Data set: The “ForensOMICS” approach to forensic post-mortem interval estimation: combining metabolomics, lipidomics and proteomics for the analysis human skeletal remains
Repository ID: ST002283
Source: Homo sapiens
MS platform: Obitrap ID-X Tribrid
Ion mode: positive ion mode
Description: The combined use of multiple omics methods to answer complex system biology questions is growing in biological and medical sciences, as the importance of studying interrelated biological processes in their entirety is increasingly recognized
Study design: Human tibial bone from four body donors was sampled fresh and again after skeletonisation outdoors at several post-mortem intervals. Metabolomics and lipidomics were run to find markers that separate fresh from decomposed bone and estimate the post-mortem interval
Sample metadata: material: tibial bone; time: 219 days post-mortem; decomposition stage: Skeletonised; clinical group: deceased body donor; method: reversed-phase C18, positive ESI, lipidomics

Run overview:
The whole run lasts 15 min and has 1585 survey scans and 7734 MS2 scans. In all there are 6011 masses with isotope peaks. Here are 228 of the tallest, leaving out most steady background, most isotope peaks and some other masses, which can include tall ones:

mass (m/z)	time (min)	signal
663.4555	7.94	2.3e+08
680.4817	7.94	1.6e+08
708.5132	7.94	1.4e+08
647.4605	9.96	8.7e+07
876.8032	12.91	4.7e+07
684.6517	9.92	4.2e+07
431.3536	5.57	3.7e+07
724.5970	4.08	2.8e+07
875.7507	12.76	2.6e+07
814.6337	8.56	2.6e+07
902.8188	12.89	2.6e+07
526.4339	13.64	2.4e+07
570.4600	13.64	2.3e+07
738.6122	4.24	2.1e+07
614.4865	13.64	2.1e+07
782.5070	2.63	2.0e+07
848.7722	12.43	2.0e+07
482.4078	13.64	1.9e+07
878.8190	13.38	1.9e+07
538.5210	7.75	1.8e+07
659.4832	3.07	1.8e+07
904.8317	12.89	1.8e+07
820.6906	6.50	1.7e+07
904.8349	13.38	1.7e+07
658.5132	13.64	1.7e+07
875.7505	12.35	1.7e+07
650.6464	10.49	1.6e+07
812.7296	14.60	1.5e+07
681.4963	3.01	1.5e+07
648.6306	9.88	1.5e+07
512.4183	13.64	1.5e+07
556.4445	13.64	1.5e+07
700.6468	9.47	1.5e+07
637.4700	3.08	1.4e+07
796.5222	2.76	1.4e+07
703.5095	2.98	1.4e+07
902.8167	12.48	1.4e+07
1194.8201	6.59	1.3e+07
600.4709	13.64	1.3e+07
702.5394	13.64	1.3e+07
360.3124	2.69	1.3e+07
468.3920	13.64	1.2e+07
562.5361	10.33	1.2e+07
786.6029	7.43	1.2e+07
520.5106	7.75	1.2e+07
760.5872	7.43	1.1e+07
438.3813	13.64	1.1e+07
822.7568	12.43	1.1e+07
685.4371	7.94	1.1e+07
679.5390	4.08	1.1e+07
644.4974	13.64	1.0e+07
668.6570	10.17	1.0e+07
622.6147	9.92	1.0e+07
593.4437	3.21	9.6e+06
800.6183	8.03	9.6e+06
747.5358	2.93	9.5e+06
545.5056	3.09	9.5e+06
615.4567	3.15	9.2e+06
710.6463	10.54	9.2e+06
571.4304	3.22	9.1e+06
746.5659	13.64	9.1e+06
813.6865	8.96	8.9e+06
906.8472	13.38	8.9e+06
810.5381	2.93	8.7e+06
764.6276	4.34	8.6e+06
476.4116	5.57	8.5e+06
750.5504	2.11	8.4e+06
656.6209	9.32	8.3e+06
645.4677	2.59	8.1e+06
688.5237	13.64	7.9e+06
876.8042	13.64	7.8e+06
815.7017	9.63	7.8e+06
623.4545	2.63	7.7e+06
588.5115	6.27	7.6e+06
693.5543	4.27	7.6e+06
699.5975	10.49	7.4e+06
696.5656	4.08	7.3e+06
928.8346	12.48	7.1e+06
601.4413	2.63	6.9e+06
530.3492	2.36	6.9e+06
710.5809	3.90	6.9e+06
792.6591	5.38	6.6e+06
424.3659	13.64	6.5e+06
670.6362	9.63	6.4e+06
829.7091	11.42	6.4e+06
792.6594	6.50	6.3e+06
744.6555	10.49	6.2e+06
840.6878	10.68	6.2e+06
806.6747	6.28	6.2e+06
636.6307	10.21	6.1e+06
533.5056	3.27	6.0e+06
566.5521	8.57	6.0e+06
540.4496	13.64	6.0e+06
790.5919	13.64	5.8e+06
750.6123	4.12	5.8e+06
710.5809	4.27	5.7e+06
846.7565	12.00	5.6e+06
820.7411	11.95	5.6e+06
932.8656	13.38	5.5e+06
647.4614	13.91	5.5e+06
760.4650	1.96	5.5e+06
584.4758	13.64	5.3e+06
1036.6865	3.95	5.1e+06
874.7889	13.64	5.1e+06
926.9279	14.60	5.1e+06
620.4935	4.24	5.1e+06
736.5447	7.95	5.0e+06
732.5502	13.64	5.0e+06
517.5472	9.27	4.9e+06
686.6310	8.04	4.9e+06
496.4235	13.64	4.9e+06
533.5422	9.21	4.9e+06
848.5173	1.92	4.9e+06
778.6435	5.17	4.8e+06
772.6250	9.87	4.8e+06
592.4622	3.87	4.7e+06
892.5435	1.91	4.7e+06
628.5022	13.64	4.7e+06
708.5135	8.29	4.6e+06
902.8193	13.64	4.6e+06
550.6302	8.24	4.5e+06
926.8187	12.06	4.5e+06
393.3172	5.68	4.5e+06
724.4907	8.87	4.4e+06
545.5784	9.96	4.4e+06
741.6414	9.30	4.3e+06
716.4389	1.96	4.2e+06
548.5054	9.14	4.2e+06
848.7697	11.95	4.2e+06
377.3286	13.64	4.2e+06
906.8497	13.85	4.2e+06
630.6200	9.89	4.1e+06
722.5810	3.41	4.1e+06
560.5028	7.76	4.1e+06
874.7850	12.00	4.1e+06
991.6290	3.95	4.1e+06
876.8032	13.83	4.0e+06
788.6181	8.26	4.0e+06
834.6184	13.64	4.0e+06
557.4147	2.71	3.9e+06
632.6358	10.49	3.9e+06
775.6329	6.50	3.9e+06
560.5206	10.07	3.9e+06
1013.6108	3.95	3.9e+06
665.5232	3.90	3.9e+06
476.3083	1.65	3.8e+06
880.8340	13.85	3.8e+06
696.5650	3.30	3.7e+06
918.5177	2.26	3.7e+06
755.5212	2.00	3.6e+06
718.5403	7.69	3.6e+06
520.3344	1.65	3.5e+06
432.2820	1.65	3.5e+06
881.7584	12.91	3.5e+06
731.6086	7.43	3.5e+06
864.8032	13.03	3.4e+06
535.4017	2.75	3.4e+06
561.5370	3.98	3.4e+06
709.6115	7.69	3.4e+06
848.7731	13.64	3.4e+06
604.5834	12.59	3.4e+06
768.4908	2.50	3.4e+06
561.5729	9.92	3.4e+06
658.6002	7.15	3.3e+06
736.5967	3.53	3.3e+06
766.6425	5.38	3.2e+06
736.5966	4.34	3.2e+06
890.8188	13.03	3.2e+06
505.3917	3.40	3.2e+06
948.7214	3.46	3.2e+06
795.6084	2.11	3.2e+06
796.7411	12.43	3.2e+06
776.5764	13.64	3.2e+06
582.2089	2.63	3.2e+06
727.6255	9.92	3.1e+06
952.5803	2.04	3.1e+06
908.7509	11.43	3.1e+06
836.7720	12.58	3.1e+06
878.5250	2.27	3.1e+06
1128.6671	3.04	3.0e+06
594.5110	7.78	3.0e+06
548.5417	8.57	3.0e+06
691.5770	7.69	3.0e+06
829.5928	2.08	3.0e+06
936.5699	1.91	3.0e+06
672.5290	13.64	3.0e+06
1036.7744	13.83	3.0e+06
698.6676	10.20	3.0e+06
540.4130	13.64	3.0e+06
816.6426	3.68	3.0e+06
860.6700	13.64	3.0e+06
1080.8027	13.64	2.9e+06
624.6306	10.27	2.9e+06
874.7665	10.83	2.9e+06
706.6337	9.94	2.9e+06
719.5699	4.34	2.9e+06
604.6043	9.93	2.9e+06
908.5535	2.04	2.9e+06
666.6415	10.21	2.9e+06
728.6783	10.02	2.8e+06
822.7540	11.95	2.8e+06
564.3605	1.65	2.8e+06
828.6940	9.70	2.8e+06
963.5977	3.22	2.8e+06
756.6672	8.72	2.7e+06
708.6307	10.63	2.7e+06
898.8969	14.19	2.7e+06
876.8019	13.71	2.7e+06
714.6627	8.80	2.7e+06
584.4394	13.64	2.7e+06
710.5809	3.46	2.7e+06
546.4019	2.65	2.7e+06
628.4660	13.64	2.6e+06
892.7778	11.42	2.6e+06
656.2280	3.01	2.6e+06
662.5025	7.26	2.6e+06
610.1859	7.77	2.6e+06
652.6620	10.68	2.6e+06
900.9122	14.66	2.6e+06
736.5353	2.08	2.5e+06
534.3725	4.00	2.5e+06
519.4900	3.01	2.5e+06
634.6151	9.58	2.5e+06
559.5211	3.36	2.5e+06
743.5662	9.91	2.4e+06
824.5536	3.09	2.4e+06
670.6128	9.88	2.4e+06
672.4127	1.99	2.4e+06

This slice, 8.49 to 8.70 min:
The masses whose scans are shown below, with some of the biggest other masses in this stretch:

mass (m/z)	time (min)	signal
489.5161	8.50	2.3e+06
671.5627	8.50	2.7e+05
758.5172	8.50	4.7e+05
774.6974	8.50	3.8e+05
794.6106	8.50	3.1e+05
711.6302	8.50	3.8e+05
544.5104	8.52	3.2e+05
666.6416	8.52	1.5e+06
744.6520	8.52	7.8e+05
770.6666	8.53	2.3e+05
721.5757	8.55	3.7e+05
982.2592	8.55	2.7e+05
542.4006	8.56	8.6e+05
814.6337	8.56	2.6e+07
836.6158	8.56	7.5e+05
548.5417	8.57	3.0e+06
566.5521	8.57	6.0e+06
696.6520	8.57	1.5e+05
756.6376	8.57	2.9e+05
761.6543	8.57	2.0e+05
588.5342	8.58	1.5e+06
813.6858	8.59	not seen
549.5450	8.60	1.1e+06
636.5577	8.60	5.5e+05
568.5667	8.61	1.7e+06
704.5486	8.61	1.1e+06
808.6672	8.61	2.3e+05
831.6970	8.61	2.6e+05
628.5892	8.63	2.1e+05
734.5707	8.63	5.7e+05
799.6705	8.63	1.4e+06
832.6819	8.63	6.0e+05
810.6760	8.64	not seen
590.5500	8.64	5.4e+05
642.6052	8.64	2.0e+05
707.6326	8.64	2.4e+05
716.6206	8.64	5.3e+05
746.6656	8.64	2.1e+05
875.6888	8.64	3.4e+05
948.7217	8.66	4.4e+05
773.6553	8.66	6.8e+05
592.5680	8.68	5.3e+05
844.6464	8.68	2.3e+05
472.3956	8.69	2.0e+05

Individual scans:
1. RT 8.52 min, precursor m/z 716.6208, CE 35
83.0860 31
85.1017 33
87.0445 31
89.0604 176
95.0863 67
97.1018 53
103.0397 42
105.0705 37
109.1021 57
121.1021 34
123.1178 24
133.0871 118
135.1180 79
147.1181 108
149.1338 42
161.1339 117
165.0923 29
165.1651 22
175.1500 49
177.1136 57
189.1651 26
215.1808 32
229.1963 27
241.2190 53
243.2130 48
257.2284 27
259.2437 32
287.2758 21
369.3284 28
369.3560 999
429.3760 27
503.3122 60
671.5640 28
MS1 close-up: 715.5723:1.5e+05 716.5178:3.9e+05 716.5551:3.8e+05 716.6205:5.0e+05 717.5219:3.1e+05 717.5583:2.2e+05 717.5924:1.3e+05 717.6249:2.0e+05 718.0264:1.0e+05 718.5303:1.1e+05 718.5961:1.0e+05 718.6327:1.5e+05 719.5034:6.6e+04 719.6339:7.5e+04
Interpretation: Low-mass fragments fit 97.1018 C7H13+, 89.0604 C4H9O2+. Possible markers: 89.0604 (polyethylene glycol unit). No formula scored well. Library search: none. The spectrum may be mixed.

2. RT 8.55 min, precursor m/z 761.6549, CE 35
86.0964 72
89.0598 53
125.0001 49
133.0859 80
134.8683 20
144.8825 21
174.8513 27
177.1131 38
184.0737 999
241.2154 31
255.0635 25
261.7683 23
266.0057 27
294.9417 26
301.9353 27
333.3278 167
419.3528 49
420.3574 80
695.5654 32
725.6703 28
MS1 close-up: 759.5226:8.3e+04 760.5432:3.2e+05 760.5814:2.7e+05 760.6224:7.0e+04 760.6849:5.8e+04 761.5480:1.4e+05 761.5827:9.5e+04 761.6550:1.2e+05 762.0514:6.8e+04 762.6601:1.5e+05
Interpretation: Low-mass fragments fit 89.0598 C4H9O2+, 86.0964 C5H12N+. No formula scored well. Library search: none. The spectrum may be mixed.

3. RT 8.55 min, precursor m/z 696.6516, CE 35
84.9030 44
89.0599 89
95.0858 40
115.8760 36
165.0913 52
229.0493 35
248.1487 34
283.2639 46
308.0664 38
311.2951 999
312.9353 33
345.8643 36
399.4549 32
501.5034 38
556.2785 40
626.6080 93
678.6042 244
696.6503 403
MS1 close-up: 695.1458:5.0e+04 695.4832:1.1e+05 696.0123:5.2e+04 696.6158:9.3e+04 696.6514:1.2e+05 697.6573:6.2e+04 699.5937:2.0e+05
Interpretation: Tentative composition C43H86NO5+. Confidence 0.72. The spectrum may be mixed.
Peaks:
- 95.0858 = C7H11+
- 165.0913 = C10H13O2+
- 283.2639 = C18H35O2+
- 311.2951 = C20H39O2+
- 626.6080 = C39H80NO4+ (C4H6O lost)
- 696.6503 = precursor
Chance of each structure:
- 2-hydroxyethyl-methyl-bis(2-octadecanoyloxyethyl)azanium, CCCCCCCCCCCCCCCCCC(=O)OCC[N+](C)(CCO)CCOC(=O)CCCCCCCCCCCCCCCCC as [M]+ (0.43)
- CCCCCCCCCCCCCCCCCC(=O)OCCN(CCCO)CCOC(=O)CCCCCCCCCCCCCCCCC as [M+H]+ (0.05)
- other (0.52)

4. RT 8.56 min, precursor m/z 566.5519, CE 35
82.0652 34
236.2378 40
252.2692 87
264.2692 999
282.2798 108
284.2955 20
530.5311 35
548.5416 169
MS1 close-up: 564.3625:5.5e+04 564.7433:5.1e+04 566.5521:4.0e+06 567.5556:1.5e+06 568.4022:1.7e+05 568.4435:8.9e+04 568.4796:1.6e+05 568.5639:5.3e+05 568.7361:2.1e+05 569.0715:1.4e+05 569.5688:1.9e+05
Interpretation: The fragments point to ceramide: Cer 18:1;O2/18:0, C36H71NO3, [M+H]+.
Peaks:
- 236.2378 = C16H30N+
- 252.2692 = C17H34N+
- 264.2692 = C18H34N+
- 282.2798 = C18H36NO+
- 548.5416 = C36H70NO2+ (H2O lost)

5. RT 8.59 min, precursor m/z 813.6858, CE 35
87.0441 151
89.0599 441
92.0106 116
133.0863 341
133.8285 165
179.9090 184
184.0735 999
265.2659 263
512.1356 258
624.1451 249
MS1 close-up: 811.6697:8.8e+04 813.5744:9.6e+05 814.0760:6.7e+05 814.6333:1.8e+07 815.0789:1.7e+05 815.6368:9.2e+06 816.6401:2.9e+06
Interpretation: [M+H]+ of SM 42:2;O2, C47H93N2O6P (rule-based lipid annotation).
Peaks:
- 87.0441 = C4H7O2+
- 184.0735 = C5H15NO4P+

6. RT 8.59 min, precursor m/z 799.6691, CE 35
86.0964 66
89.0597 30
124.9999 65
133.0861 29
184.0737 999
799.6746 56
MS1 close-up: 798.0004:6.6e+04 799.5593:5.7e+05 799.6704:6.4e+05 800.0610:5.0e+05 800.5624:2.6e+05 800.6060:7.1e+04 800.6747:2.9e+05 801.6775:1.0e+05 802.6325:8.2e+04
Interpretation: Lipid SM 41:2;O2 (C46H91N2O6P, [M+H]+); chains and positions are not fixed. Confidence 0.97.
Peaks:
- 86.0964 = C5H12N+
- 124.9999 = C2H6O4P+
- 184.0737 = C5H15NO4P+
- 799.6746 = precursor

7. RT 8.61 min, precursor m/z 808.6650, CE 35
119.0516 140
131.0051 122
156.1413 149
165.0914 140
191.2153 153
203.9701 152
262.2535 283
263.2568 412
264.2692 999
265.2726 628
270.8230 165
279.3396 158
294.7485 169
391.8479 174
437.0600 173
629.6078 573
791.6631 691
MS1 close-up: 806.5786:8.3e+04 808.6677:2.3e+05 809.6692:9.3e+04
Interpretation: HexCer 18:1;O2/24:2, C48H89NO8, [M+H]+; hexosylceramide by its class-specific fragments.
Peaks:
- 165.0914 = C10H13O2+
- 262.2535 = C18H32N+
- 264.2692 = C18H34N+
- 629.6078 = C39H81O5+
- 791.6631 = C48H89NO7+•

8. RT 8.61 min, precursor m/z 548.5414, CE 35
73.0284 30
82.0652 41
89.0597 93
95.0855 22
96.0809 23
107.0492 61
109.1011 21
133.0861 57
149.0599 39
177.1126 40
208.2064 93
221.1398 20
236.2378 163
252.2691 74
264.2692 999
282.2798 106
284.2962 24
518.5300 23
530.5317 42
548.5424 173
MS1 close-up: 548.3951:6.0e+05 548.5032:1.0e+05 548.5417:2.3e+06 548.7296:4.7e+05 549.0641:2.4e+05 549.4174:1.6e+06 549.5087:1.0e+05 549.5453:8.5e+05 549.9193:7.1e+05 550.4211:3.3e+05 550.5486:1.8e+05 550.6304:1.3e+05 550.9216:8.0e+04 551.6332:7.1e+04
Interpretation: Elutes with scan 4, and together they fit one molecule, C36H71NO3, as [M+H]+ there and [M+H-H2O]+ here. So this ion is probably C36H70NO2+.
Peaks:
- 82.0652 = C5H8N+
- 107.0492 = C7H7O+
- 208.2064 = C14H26N+
- 236.2378 = C16H30N+
- 252.2691 = C17H34N+
- 264.2692 = C18H34N+
- 282.2798 = C18H36NO+
- 530.5317 = C36H68NO+ (H2O lost)
- 548.5424 = precursor

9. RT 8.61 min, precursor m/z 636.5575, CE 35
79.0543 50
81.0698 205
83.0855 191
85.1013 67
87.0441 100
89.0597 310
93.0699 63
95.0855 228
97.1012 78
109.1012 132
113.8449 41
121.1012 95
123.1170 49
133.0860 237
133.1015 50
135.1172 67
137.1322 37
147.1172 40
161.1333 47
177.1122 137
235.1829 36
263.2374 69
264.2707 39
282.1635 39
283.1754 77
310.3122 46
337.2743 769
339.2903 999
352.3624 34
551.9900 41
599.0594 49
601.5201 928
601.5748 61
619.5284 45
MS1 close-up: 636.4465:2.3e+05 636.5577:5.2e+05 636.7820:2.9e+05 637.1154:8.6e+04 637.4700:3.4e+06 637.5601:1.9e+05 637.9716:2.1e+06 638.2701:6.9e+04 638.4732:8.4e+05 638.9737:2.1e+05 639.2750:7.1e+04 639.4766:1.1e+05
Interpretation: Ion C39H74NO5+, likely [M+NH4]+ of C39H70O5; structure open. Confidence 0.99. Class: Glycerolipids.
Peaks:
- 79.0543 = C6H7+
- 81.0698 = C6H9+
- 83.0855 = C6H11+
- 85.1013 = C6H13+
- 87.0441 = C4H7O2+
- 93.0699 = C7H9+
- 95.0855 = C7H11+
- 97.1012 = C7H13+
- 109.1012 = C8H13+
- 121.1012 = C9H13+
- 123.1170 = C9H15+
- 135.1172 = C10H15+
- 161.1333 = C12H17+
- 263.2374 = C18H31O+
- 337.2743 = C21H37O3+
- 339.2903 = C21H39O3+
- 601.5201 = C39H69O4+ (H2O + NH3 lost)
- 619.5284 = C39H71O5+ (NH3 lost)

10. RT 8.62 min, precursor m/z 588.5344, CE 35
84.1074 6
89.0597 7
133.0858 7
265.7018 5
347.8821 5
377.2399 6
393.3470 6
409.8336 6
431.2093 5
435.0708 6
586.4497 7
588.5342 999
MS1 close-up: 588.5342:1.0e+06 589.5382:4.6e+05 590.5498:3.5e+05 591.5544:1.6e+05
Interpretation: Comes out with scan 4, and the two masses fit one molecule, C36H71NO3, as [M+H]+ there and [M+Na]+ here. The ion is then C36H71NNaO3+.

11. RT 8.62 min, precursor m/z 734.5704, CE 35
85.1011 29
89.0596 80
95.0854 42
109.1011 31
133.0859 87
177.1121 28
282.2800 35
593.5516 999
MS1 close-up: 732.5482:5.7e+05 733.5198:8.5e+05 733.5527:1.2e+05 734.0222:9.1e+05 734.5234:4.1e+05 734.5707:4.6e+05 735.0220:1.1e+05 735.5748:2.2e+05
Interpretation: Composition C40H81NO8P+; not identified further. Confidence 1.00. Class: Glycerophospholipids.
Peaks:
- 95.0854 = C7H11+
- 593.5516 = C38H73O4+

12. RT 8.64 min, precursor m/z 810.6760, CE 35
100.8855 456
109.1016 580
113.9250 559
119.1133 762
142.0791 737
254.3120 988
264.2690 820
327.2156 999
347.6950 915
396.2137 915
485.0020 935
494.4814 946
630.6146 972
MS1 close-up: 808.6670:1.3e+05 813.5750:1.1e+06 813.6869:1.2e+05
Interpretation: Tentative composition C48H90NO8+. The selected precursor is its M+2 isotope peak.

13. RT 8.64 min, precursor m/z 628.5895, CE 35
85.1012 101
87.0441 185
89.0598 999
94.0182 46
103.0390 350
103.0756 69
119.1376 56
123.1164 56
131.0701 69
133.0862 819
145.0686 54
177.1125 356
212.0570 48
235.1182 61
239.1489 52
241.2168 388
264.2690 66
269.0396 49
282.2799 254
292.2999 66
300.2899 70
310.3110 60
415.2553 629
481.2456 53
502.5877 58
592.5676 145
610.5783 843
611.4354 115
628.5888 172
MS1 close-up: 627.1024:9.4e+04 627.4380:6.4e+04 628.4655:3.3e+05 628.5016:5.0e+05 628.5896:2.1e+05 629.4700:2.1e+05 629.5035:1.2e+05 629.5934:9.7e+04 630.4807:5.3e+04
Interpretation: Lipid Cer 38:0;O4 (C38H77NO5, [M+H]+); chains and positions are not fixed. Confidence 0.93.
Peaks:
- 85.1012 = C6H13+
- 87.0441 = C4H7O2+
- 103.0390 = C4H7O3+
- 103.0756 = C5H11O2+
- 123.1164 = C9H15+
- 131.0701 = C6H11O3+
- 241.2168 = C15H29O2+
- 264.2690 = C18H34N+
- 282.2799 = C18H36NO+
- 292.2999 = C20H38N+
- 300.2899 = C18H38NO2+
- 310.3110 = C20H40NO+
- 592.5676 = C38H74NO3+ (2 H2O lost)
- 610.5783 = C38H76NO4+ (H2O lost)
- 628.5888 = precursor

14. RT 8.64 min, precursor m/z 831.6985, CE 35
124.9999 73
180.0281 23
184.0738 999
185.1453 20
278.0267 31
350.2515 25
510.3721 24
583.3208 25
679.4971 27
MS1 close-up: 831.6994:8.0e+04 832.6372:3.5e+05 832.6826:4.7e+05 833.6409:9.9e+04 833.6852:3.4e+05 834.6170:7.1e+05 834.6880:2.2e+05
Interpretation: Ion C47H96N2O7P+, likely [M+H]+ of C47H95N2O7P; structure open. This scan alone may not settle the call. Confidence 0.77.
Peaks:
- 124.9999 = C2H6O4P+
- 184.0738 = C5H15NO4P+

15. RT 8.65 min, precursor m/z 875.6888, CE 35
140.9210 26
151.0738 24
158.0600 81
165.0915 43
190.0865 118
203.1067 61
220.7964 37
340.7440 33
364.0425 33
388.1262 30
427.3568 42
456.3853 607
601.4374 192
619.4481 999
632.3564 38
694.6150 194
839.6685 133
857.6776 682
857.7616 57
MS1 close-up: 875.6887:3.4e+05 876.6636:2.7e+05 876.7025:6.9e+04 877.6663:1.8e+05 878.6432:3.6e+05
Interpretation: Mass differences fit H2O to 857.6776, 2 H2O to 839.6685. No formula scored well. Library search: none.

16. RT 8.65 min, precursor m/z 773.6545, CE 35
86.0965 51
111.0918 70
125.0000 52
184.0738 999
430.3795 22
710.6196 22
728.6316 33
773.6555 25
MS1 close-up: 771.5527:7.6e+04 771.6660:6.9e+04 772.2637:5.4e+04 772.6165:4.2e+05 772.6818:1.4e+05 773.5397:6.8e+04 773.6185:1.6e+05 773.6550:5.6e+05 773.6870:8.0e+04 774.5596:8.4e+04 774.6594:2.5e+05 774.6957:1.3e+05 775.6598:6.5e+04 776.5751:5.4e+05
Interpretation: sphingomyelin; SM 39:1;O2; C44H89N2O6P; [M+H]+. Sum composition; the individual chains are not resolved.
Peaks:
- 86.0965 = C5H12N+
- 111.0918 = C6H11N2+
- 125.0000 = C2H6O4P+
- 184.0738 = C5H15NO4P+
- 773.6555 = precursor

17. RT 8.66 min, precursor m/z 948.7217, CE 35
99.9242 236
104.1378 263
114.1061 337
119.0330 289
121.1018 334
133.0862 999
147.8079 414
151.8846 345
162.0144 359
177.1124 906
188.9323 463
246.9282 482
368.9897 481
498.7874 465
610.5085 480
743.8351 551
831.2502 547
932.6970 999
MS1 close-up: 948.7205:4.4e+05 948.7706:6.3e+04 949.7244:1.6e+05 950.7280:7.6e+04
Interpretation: Low-mass fragments fit 121.1018 C9H13+. No formula scored well. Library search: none.

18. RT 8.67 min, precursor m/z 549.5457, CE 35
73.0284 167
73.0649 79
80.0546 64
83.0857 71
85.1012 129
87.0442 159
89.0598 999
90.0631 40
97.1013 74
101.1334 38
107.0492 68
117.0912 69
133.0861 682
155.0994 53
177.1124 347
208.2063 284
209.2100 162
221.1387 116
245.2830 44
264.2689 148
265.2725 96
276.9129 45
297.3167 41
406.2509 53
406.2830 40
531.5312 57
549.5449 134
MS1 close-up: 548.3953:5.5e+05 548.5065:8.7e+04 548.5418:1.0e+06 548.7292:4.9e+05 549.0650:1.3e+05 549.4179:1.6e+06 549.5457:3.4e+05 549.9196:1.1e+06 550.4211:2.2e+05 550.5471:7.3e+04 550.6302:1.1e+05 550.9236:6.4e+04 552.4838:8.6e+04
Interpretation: Tentatively the lipid Cer 36:1;O2 (C36H71NO3, [M+H-H2O]+). The selected precursor is its M+1 isotope peak. Confidence 0.69. The spectrum may be mixed.

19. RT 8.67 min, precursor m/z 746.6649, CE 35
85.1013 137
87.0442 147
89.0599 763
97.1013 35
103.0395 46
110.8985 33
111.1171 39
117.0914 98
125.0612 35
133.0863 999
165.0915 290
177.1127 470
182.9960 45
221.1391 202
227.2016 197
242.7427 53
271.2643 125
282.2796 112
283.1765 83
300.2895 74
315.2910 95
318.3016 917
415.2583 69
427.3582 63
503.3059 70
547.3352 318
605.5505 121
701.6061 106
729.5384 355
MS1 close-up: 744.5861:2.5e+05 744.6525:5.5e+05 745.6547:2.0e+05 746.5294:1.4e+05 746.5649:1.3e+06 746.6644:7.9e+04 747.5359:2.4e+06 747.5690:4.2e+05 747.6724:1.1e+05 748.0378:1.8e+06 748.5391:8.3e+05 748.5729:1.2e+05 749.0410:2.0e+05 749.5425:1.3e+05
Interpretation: Low-mass fragments fit 165.0915 C10H13O2+, 117.0914 C6H13O2+, 89.0599 C4H9O2+, 87.0442 C4H7O2+, 85.1013 C6H13+. Possible markers: 89.0599 (polyethylene glycol unit). No formula scored well. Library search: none. The spectrum may be mixed.

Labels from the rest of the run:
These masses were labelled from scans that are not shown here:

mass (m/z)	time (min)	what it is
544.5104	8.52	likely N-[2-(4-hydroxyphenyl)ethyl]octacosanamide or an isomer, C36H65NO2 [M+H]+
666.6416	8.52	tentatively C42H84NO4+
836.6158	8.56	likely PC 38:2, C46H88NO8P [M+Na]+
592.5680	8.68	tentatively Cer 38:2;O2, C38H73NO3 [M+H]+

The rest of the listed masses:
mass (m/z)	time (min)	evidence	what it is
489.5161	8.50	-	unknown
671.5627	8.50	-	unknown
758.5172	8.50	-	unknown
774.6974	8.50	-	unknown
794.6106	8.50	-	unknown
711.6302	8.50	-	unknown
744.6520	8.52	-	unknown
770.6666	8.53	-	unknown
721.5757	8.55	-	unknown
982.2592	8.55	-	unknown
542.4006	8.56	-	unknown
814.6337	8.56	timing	probably [M+H]+ of the molecule that gives 836.6158 (likely PC 38:2)
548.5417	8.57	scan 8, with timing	probably [M+H-H2O]+ of the molecule that gives 566.5521 (Cer 18:1;O2/18:0)
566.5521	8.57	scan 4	Cer 18:1;O2/18:0, C36H71NO3 [M+H]+
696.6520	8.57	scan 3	tentatively C43H86NO5+ (the spectrum may be mixed)
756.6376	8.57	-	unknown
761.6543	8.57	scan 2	unknown
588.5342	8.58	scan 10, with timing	probably [M+Na]+ of the molecule that gives 566.5521 (Cer 18:1;O2/18:0)
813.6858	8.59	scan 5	SM 42:2;O2, C47H93N2O6P [M+H]+ (not in the survey scan, so doubtful)
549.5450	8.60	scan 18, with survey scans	probably an isotope peak of 548.5417
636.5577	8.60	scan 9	probably C39H70O5 [M+NH4]+
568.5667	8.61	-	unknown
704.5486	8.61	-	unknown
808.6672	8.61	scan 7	HexCer 18:1;O2/24:2, C48H89NO8 [M+H]+
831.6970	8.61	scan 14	probably C47H95N2O7P [M+H]+
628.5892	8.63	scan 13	Cer 38:0;O4, C38H77NO5 [M+H]+
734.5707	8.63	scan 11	C40H81NO8P+
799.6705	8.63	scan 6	SM 41:2;O2, C46H91N2O6P [M+H]+
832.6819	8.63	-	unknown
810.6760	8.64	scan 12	perhaps an isotope peak of C48H90NO8+ (not in the survey scan, so doubtful)
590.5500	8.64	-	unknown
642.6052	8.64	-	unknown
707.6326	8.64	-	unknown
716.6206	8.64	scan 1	unknown
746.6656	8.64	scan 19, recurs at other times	unknown (perhaps background, or a peak's tail)
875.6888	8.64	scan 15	unknown
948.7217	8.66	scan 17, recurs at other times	unknown (perhaps background, or a peak's tail)
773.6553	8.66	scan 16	SM 39:1;O2, C44H89N2O6P [M+H]+
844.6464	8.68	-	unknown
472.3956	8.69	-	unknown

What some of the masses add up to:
- At 8.56 min, 2 masses probably come from one molecule, likely PC 38:2 (C46H88NO8P): 836.6158 [M+Na]+ and 814.6337 [M+H]+.
- At 8.57 min, 3 masses probably come from one molecule, Cer 18:1;O2/18:0 (C36H71NO3): 566.5521 [M+H]+, 588.5342 [M+Na]+ and 548.5417 [M+H-H2O]+.